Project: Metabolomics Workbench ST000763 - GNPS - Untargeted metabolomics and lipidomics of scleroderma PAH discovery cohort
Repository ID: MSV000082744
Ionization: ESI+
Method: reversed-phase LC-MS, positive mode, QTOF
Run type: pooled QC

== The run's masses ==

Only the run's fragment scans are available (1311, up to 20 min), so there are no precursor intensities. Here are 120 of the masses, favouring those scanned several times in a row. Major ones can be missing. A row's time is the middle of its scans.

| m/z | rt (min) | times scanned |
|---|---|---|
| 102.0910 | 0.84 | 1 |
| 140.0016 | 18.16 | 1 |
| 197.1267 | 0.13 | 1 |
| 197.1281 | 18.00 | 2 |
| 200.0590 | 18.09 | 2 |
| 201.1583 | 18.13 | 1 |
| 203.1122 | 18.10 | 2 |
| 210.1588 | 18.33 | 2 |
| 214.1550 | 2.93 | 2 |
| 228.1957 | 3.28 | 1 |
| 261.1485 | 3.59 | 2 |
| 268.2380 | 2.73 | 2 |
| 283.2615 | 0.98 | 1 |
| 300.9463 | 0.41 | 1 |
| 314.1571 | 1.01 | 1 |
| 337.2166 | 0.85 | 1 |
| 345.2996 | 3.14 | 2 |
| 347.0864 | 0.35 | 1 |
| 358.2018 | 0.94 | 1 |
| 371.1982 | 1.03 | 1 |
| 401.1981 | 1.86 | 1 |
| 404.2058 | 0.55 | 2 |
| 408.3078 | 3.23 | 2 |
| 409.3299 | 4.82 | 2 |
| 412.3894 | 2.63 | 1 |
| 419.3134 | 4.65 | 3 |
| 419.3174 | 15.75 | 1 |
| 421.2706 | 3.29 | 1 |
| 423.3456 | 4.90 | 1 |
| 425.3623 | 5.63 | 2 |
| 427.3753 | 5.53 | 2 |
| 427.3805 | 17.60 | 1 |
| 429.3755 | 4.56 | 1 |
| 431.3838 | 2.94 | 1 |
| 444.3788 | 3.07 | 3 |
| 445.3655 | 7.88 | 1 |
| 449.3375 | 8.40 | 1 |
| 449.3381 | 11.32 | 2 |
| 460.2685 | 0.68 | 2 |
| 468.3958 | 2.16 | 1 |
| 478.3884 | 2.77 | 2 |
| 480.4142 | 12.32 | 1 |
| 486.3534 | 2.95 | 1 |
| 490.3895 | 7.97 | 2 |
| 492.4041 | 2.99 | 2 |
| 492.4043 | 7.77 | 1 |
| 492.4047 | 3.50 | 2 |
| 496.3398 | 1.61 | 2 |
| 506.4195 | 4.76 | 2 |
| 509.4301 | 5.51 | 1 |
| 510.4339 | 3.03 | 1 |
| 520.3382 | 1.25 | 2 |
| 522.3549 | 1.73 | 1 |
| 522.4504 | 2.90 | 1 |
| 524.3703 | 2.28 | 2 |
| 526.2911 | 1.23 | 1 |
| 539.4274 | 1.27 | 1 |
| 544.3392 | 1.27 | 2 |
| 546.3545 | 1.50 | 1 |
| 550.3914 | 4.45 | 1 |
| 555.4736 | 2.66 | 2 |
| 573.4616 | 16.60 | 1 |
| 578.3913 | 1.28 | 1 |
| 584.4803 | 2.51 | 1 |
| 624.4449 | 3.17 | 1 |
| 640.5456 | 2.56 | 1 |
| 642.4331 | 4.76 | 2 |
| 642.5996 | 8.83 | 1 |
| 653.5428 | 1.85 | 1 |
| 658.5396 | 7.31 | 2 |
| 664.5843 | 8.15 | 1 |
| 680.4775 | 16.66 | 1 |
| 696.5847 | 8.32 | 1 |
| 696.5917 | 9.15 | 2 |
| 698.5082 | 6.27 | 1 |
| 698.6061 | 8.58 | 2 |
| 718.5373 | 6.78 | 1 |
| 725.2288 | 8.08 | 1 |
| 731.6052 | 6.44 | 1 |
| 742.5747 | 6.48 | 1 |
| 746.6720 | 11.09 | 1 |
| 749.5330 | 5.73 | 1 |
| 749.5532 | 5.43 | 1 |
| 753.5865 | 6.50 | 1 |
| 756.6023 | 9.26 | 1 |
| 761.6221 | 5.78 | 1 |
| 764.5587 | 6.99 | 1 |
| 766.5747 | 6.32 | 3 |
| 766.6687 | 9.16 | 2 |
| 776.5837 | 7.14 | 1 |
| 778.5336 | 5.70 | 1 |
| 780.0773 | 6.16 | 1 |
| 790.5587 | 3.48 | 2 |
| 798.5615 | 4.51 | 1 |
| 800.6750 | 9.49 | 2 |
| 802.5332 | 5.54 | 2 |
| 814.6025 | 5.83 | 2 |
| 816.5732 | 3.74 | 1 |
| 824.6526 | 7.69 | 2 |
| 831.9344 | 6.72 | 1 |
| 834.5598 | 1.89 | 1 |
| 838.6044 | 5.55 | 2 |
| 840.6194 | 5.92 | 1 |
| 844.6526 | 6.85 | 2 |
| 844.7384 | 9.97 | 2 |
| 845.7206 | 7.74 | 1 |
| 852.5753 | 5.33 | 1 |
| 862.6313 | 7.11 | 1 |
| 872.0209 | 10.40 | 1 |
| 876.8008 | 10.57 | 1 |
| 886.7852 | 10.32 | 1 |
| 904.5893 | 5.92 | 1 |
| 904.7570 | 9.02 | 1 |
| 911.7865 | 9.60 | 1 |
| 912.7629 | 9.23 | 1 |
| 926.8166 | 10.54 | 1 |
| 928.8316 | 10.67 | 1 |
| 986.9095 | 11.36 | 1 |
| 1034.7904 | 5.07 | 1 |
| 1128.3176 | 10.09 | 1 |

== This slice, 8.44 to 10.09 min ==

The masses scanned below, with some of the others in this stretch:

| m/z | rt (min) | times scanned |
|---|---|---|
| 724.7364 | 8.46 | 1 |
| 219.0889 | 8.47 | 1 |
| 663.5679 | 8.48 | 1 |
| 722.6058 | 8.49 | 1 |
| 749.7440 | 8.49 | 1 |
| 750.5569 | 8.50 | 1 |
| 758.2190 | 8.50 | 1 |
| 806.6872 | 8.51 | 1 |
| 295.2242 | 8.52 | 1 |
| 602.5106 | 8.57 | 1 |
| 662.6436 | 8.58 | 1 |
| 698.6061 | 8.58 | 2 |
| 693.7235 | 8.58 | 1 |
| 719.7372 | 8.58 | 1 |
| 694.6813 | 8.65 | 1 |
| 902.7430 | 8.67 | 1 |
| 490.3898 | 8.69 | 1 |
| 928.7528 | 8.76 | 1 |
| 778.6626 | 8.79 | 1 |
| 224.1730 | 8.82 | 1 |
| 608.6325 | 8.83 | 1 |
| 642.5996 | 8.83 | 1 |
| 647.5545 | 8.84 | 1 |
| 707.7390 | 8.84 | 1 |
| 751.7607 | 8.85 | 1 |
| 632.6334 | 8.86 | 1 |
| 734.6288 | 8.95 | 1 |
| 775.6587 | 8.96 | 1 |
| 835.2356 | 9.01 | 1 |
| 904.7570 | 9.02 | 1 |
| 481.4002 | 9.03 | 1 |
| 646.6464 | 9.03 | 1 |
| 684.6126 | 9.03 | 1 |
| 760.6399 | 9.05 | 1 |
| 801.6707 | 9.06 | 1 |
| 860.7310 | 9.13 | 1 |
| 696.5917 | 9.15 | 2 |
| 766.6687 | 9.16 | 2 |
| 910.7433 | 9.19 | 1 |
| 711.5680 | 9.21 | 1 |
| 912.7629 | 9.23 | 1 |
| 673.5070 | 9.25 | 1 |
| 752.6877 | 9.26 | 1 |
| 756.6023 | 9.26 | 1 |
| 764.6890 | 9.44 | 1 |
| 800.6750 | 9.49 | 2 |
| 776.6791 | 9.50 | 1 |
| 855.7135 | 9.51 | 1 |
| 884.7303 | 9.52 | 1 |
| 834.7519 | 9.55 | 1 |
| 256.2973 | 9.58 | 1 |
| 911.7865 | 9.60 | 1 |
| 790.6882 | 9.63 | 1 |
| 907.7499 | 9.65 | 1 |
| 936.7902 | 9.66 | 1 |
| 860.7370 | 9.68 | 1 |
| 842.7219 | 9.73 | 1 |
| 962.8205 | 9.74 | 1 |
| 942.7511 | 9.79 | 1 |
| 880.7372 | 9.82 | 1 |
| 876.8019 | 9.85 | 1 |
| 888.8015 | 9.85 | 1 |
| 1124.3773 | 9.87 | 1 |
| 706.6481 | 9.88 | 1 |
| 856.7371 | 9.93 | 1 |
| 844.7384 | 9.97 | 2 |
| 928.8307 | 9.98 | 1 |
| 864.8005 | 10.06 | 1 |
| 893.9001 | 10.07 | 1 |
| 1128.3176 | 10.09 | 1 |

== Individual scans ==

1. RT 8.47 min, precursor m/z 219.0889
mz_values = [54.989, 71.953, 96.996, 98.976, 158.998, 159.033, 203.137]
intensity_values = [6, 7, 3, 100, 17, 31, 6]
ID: Likely metal adduct ion.

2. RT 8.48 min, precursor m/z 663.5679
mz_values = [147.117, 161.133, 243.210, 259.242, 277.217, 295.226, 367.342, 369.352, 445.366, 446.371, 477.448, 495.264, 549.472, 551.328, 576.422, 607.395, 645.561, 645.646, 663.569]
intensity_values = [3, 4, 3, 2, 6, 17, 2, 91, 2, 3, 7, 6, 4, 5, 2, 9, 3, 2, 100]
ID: Ion C45H75O3+, likely [M+H]+ of C45H74O3; structure open.
Peak formulas, by exact mass: 277.217 = C18H29O2+; 295.226 = C18H31O3+; 369.352 = C27H45+; 477.448 = C35H57+ loss of C10H18O3; 663.569 = C45H75O3+ (precursor)

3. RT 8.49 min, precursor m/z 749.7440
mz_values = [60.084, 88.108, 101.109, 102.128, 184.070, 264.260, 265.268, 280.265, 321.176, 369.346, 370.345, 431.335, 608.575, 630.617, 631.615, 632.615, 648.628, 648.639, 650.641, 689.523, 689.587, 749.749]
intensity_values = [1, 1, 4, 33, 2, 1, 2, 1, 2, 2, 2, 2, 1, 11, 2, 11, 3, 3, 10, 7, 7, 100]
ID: Low-mass fragments fit 102.128 C6H16N+. Formula candidates: C48H97N2O3+ 0.08. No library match.

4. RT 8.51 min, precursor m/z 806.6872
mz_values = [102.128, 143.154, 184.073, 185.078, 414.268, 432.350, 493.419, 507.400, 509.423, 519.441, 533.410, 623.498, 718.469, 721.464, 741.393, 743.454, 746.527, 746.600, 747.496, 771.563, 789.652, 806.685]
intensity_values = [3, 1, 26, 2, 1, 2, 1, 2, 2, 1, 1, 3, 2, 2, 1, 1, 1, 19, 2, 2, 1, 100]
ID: Tentatively the lipid PC O-38:0 (C46H94NO7P, [M+H]+). The selected precursor is its M+2 isotope peak.

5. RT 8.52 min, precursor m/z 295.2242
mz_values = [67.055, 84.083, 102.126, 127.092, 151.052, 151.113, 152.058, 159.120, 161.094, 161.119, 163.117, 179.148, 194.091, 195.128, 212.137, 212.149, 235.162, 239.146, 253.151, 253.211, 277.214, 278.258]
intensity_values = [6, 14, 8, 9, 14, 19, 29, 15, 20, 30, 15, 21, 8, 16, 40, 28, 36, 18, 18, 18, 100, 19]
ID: Mass differences fit H2O to 277.214. Low-mass fragments fit 67.055 C5H7+. No formula scored well. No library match.

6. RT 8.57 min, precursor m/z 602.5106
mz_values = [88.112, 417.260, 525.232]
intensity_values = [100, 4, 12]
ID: Best ion formula, uncertain: C36H69NNaO4+. This ion alone may not settle the call.
Peak formulas, by exact mass: 88.112 = C5H14N+

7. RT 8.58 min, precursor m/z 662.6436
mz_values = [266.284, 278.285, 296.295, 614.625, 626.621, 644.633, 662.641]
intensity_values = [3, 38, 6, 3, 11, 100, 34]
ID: Tentatively the lipid Cer 43:2;O2 (C43H83NO3, [M+H]+).
Peak formulas, by exact mass: 278.285 = C19H36N+; 296.295 = C19H38NO+; 626.621 = C43H80NO+ loss of 2 H2O; 644.633 = C43H82NO2+ loss of H2O; 662.641 = C43H84NO3+ (precursor)

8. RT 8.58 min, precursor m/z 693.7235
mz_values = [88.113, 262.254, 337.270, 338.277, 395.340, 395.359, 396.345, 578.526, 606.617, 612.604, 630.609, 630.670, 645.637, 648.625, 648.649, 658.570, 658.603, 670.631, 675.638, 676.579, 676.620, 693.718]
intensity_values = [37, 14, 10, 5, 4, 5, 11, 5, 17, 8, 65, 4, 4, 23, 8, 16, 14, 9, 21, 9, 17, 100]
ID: Likely inorganic or metal-containing ion. A better scan would help confirm this.

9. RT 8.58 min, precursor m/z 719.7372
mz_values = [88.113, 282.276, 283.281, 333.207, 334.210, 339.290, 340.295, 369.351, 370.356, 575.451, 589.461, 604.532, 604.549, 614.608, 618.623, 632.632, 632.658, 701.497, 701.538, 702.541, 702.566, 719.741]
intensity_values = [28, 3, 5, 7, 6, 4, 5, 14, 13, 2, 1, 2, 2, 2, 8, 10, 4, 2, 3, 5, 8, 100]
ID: Low-mass fragments fit 88.113 C5H14N+. Formula candidates: C47H95N2O2+ 0.28. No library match.

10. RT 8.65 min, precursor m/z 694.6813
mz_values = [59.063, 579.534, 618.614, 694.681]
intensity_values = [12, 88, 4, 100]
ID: Likely inorganic or metal-containing ion.

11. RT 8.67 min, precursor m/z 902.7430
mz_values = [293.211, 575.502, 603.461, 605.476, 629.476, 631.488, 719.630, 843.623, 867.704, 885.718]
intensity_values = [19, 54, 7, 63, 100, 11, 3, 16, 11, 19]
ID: Best ion formula, uncertain: C55H100NO8+.
Peak formulas, by exact mass: 293.211 = C18H29O3+; 575.502 = C37H67O4+; 603.461 = C37H63O6+; 605.476 = C37H65O6+; 629.476 = C39H65O6+; 867.704 = C55H95O7+ loss of H2O + NH3; 885.718 = C55H97O8+ loss of NH3

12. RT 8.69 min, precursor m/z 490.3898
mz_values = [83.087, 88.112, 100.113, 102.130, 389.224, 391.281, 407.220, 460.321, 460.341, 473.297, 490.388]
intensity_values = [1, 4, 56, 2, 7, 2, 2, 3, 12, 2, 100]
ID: Best ion formula, uncertain: C30H52NO4+.
Peak formulas, by exact mass: 88.112 = C5H14N+; 100.113 = C6H14N+; 460.341 = C28H46NO4+ loss of C2H6; 490.388 = C30H52NO4+ (precursor)

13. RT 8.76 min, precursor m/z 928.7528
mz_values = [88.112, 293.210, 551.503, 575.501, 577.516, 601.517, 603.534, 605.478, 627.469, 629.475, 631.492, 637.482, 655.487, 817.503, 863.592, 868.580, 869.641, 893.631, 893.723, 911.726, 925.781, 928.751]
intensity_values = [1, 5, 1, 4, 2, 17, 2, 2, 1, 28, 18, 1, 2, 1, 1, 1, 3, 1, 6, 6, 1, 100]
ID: Mass differences fit NH3 to 911.726, H2O + NH3 to 893.723. No formula scored well. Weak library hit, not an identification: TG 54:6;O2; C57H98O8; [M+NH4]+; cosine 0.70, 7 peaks.

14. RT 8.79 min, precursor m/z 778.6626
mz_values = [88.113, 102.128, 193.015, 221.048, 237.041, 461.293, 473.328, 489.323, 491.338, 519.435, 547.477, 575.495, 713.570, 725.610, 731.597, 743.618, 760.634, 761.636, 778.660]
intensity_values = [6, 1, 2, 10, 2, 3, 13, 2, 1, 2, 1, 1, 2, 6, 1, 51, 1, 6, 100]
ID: Mass differences fit NH3 to 761.636. Low-mass fragments fit 88.113 C5H14N+. No formula scored well. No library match.

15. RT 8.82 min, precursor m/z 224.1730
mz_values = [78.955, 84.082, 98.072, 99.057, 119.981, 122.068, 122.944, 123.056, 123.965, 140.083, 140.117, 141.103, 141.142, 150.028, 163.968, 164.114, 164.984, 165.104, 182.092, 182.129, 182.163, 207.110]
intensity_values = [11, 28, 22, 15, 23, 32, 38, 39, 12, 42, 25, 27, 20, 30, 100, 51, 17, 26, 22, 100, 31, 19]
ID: Mass differences fit C2H2O to 182.163. No formula scored well. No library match.

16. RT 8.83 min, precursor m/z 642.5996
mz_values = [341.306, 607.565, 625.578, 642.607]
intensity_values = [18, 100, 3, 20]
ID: Best ion formula, uncertain: C39H80NO5+.
Peak formulas, by exact mass: 341.306 = C21H41O3+; 607.565 = C39H75O4+ loss of H2O + NH3; 642.607 = C39H80NO5+ (precursor)

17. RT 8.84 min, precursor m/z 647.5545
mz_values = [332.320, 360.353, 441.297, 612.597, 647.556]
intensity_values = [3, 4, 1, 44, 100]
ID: Best ion formula, uncertain: C39H76NaO5+.

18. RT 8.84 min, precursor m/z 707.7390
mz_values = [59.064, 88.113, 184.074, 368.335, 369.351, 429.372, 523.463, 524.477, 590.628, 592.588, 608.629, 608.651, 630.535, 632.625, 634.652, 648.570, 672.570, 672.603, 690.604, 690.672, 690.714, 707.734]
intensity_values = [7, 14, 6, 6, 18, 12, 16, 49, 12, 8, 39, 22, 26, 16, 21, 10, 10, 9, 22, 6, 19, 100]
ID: Mass differences fit NH3 to 690.714. Low-mass fragments fit 88.113 C5H14N+. No formula scored well. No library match.

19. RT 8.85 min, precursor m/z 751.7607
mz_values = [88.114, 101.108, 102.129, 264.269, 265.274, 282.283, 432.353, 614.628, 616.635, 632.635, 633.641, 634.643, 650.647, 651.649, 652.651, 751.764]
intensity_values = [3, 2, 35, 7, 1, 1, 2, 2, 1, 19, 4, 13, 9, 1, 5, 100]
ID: Low-mass fragments fit 102.129 C6H16N+, 101.108 C5H13N2+. Formula candidates: C48H99N2O3+ 0.09. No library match.

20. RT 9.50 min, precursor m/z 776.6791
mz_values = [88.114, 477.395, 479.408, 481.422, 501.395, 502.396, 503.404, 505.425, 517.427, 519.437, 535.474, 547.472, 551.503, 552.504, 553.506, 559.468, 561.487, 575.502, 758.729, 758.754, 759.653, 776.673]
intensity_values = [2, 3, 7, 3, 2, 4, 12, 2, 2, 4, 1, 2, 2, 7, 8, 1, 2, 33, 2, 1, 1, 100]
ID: Ion formula C48H90NO6+; adduct and structure open. Class: Glycerolipids.
Peak formulas, by exact mass: 477.395 = C30H53O4+; 479.408 = C30H55O4+; 505.425 = C32H57O4+; 517.427 = C33H57O4+; 547.472 = C35H63O4+; 551.503 = C35H67O4+; 561.487 = C36H65O4+; 575.502 = C37H67O4+; 759.653 = C48H87O6+ loss of NH3; 776.673 = C48H90NO6+ (precursor)

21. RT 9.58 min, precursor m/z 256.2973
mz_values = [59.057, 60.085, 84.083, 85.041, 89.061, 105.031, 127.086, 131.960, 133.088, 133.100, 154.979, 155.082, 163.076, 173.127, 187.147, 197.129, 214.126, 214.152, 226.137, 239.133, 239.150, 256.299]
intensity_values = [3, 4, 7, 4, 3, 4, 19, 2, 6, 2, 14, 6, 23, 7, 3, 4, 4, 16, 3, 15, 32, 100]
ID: No formula scored well. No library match.

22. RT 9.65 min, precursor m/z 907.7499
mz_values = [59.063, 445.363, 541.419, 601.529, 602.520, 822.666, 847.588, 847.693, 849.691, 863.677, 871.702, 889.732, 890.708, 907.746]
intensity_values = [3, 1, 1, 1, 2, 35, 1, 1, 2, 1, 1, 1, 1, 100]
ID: Ion formula C57H99N2O6+; adduct and structure open. This ion alone may not settle the call.
Peak formulas, by exact mass: 822.666 = C52H88NO6+ loss of C5H11N; 907.746 = C57H99N2O6+ (precursor)

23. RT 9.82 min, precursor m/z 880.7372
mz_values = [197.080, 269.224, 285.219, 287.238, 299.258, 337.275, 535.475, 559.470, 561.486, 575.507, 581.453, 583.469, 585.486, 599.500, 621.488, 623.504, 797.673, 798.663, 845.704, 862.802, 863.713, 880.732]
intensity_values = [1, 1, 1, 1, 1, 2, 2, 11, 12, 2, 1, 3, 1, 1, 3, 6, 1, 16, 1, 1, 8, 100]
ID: The ion is best explained as C56H98NO6+.
Peak formulas, by exact mass: 197.080 = C10H13O4+; 287.238 = C20H31O+; 299.258 = C18H35O3+; 337.275 = C21H37O3+; 535.475 = C34H63O4+; 559.470 = C36H63O4+; 561.486 = C36H65O4+; 575.507 = C37H67O4+; 583.469 = C38H63O4+; 585.486 = C38H65O4+; 621.488 = C41H65O4+; 623.504 = C41H67O4+; 798.663 = C50H88NO6+ loss of C6H10; 845.704 = C56H93O5+ loss of H2O + NH3; 863.713 = C56H95O6+ loss of NH3; 880.732 = C56H98NO6+ (precursor)

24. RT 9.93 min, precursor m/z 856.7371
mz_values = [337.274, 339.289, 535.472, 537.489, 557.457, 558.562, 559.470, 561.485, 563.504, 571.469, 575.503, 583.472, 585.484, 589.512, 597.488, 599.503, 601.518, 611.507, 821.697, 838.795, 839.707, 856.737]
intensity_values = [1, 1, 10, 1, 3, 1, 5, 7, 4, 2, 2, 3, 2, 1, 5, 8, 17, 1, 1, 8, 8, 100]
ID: Ion formula C54H98NO6+; adduct and structure open.
Peak formulas, by exact mass: 337.274 = C21H37O3+; 339.289 = C21H39O3+; 535.472 = C34H63O4+; 537.489 = C34H65O4+; 557.457 = C36H61O4+; 558.562 = C38H72NO+; 559.470 = C36H63O4+; 563.504 = C36H67O4+; 575.503 = C37H67O4+; 583.472 = C38H63O4+; 597.488 = C39H65O4+; 599.503 = C39H67O4+; 601.518 = C39H69O4+; 611.507 = C40H67O4+; 856.737 = C54H98NO6+ (precursor)

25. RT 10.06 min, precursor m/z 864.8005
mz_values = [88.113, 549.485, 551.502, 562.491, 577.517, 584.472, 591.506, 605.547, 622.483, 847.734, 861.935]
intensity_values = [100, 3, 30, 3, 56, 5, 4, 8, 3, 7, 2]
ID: Ion formula C54H106NO6+; adduct and structure open. Class: Glycerolipids.
Peak formulas, by exact mass: 551.502 = C35H67O4+; 577.517 = C37H69O4+

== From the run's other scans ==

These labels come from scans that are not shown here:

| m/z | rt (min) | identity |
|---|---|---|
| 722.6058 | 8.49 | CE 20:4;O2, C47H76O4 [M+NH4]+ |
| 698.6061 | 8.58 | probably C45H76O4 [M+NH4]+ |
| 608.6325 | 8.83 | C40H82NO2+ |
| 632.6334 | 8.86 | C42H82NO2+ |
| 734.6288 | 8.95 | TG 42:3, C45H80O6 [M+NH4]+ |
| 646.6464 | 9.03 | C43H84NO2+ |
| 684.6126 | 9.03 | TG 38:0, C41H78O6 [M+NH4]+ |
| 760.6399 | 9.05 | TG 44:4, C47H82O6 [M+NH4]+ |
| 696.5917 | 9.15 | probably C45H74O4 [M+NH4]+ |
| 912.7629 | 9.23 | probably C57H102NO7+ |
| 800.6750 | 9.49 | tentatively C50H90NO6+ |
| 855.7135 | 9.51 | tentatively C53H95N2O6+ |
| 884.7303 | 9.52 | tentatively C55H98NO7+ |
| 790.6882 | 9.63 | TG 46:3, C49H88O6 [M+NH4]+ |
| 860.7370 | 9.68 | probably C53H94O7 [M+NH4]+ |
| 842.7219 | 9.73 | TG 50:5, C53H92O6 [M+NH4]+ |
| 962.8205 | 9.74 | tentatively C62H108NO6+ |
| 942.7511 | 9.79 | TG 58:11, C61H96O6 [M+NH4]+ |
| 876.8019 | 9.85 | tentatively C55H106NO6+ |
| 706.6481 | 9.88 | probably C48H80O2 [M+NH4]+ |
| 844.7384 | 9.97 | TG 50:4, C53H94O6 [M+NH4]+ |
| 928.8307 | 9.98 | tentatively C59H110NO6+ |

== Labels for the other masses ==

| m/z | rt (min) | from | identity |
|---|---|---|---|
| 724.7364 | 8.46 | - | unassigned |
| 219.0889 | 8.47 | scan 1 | probably a metal adduct ion |
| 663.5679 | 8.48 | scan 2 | probably C45H74O3 [M+H]+ |
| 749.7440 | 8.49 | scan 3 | unassigned |
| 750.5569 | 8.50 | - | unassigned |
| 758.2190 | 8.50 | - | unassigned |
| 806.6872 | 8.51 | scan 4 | perhaps an isotope peak of C46H95NO7P+ |
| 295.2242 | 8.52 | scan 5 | unassigned |
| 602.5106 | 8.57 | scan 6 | tentatively C36H69NNaO4+ |
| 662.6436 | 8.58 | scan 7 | tentatively Cer 43:2;O2, C43H83NO3 [M+H]+ |
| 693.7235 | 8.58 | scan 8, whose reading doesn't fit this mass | unassigned |
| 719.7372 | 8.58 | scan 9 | unassigned |
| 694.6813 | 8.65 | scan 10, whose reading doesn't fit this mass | unassigned |
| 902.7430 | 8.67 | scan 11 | tentatively C55H100NO8+ |
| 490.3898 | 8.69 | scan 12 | tentatively C30H52NO4+ |
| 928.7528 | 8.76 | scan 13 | unassigned |
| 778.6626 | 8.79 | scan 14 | unassigned |
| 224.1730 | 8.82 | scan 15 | unassigned |
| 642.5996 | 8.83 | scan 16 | tentatively C39H80NO5+ |
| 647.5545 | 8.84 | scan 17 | tentatively C39H76NaO5+ |
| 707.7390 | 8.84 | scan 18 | unassigned |
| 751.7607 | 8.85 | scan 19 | unassigned |
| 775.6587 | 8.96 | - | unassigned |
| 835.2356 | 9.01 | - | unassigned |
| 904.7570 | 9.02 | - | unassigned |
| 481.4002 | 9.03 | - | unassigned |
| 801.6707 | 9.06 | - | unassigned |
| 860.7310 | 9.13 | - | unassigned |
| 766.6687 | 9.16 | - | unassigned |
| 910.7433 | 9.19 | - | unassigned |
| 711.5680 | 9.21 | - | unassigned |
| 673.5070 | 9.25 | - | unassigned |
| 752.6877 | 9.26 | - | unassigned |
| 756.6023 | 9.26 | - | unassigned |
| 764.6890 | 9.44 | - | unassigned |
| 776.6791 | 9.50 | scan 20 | C48H90NO6+ |
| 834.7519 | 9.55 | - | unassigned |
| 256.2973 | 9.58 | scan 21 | unassigned |
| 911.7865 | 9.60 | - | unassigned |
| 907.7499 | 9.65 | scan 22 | probably C57H99N2O6+ |
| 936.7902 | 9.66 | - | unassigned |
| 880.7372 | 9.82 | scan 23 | C56H98NO6+ |
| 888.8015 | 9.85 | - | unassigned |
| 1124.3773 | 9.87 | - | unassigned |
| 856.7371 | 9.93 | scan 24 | C54H98NO6+ |
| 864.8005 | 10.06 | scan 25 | C54H106NO6+ |
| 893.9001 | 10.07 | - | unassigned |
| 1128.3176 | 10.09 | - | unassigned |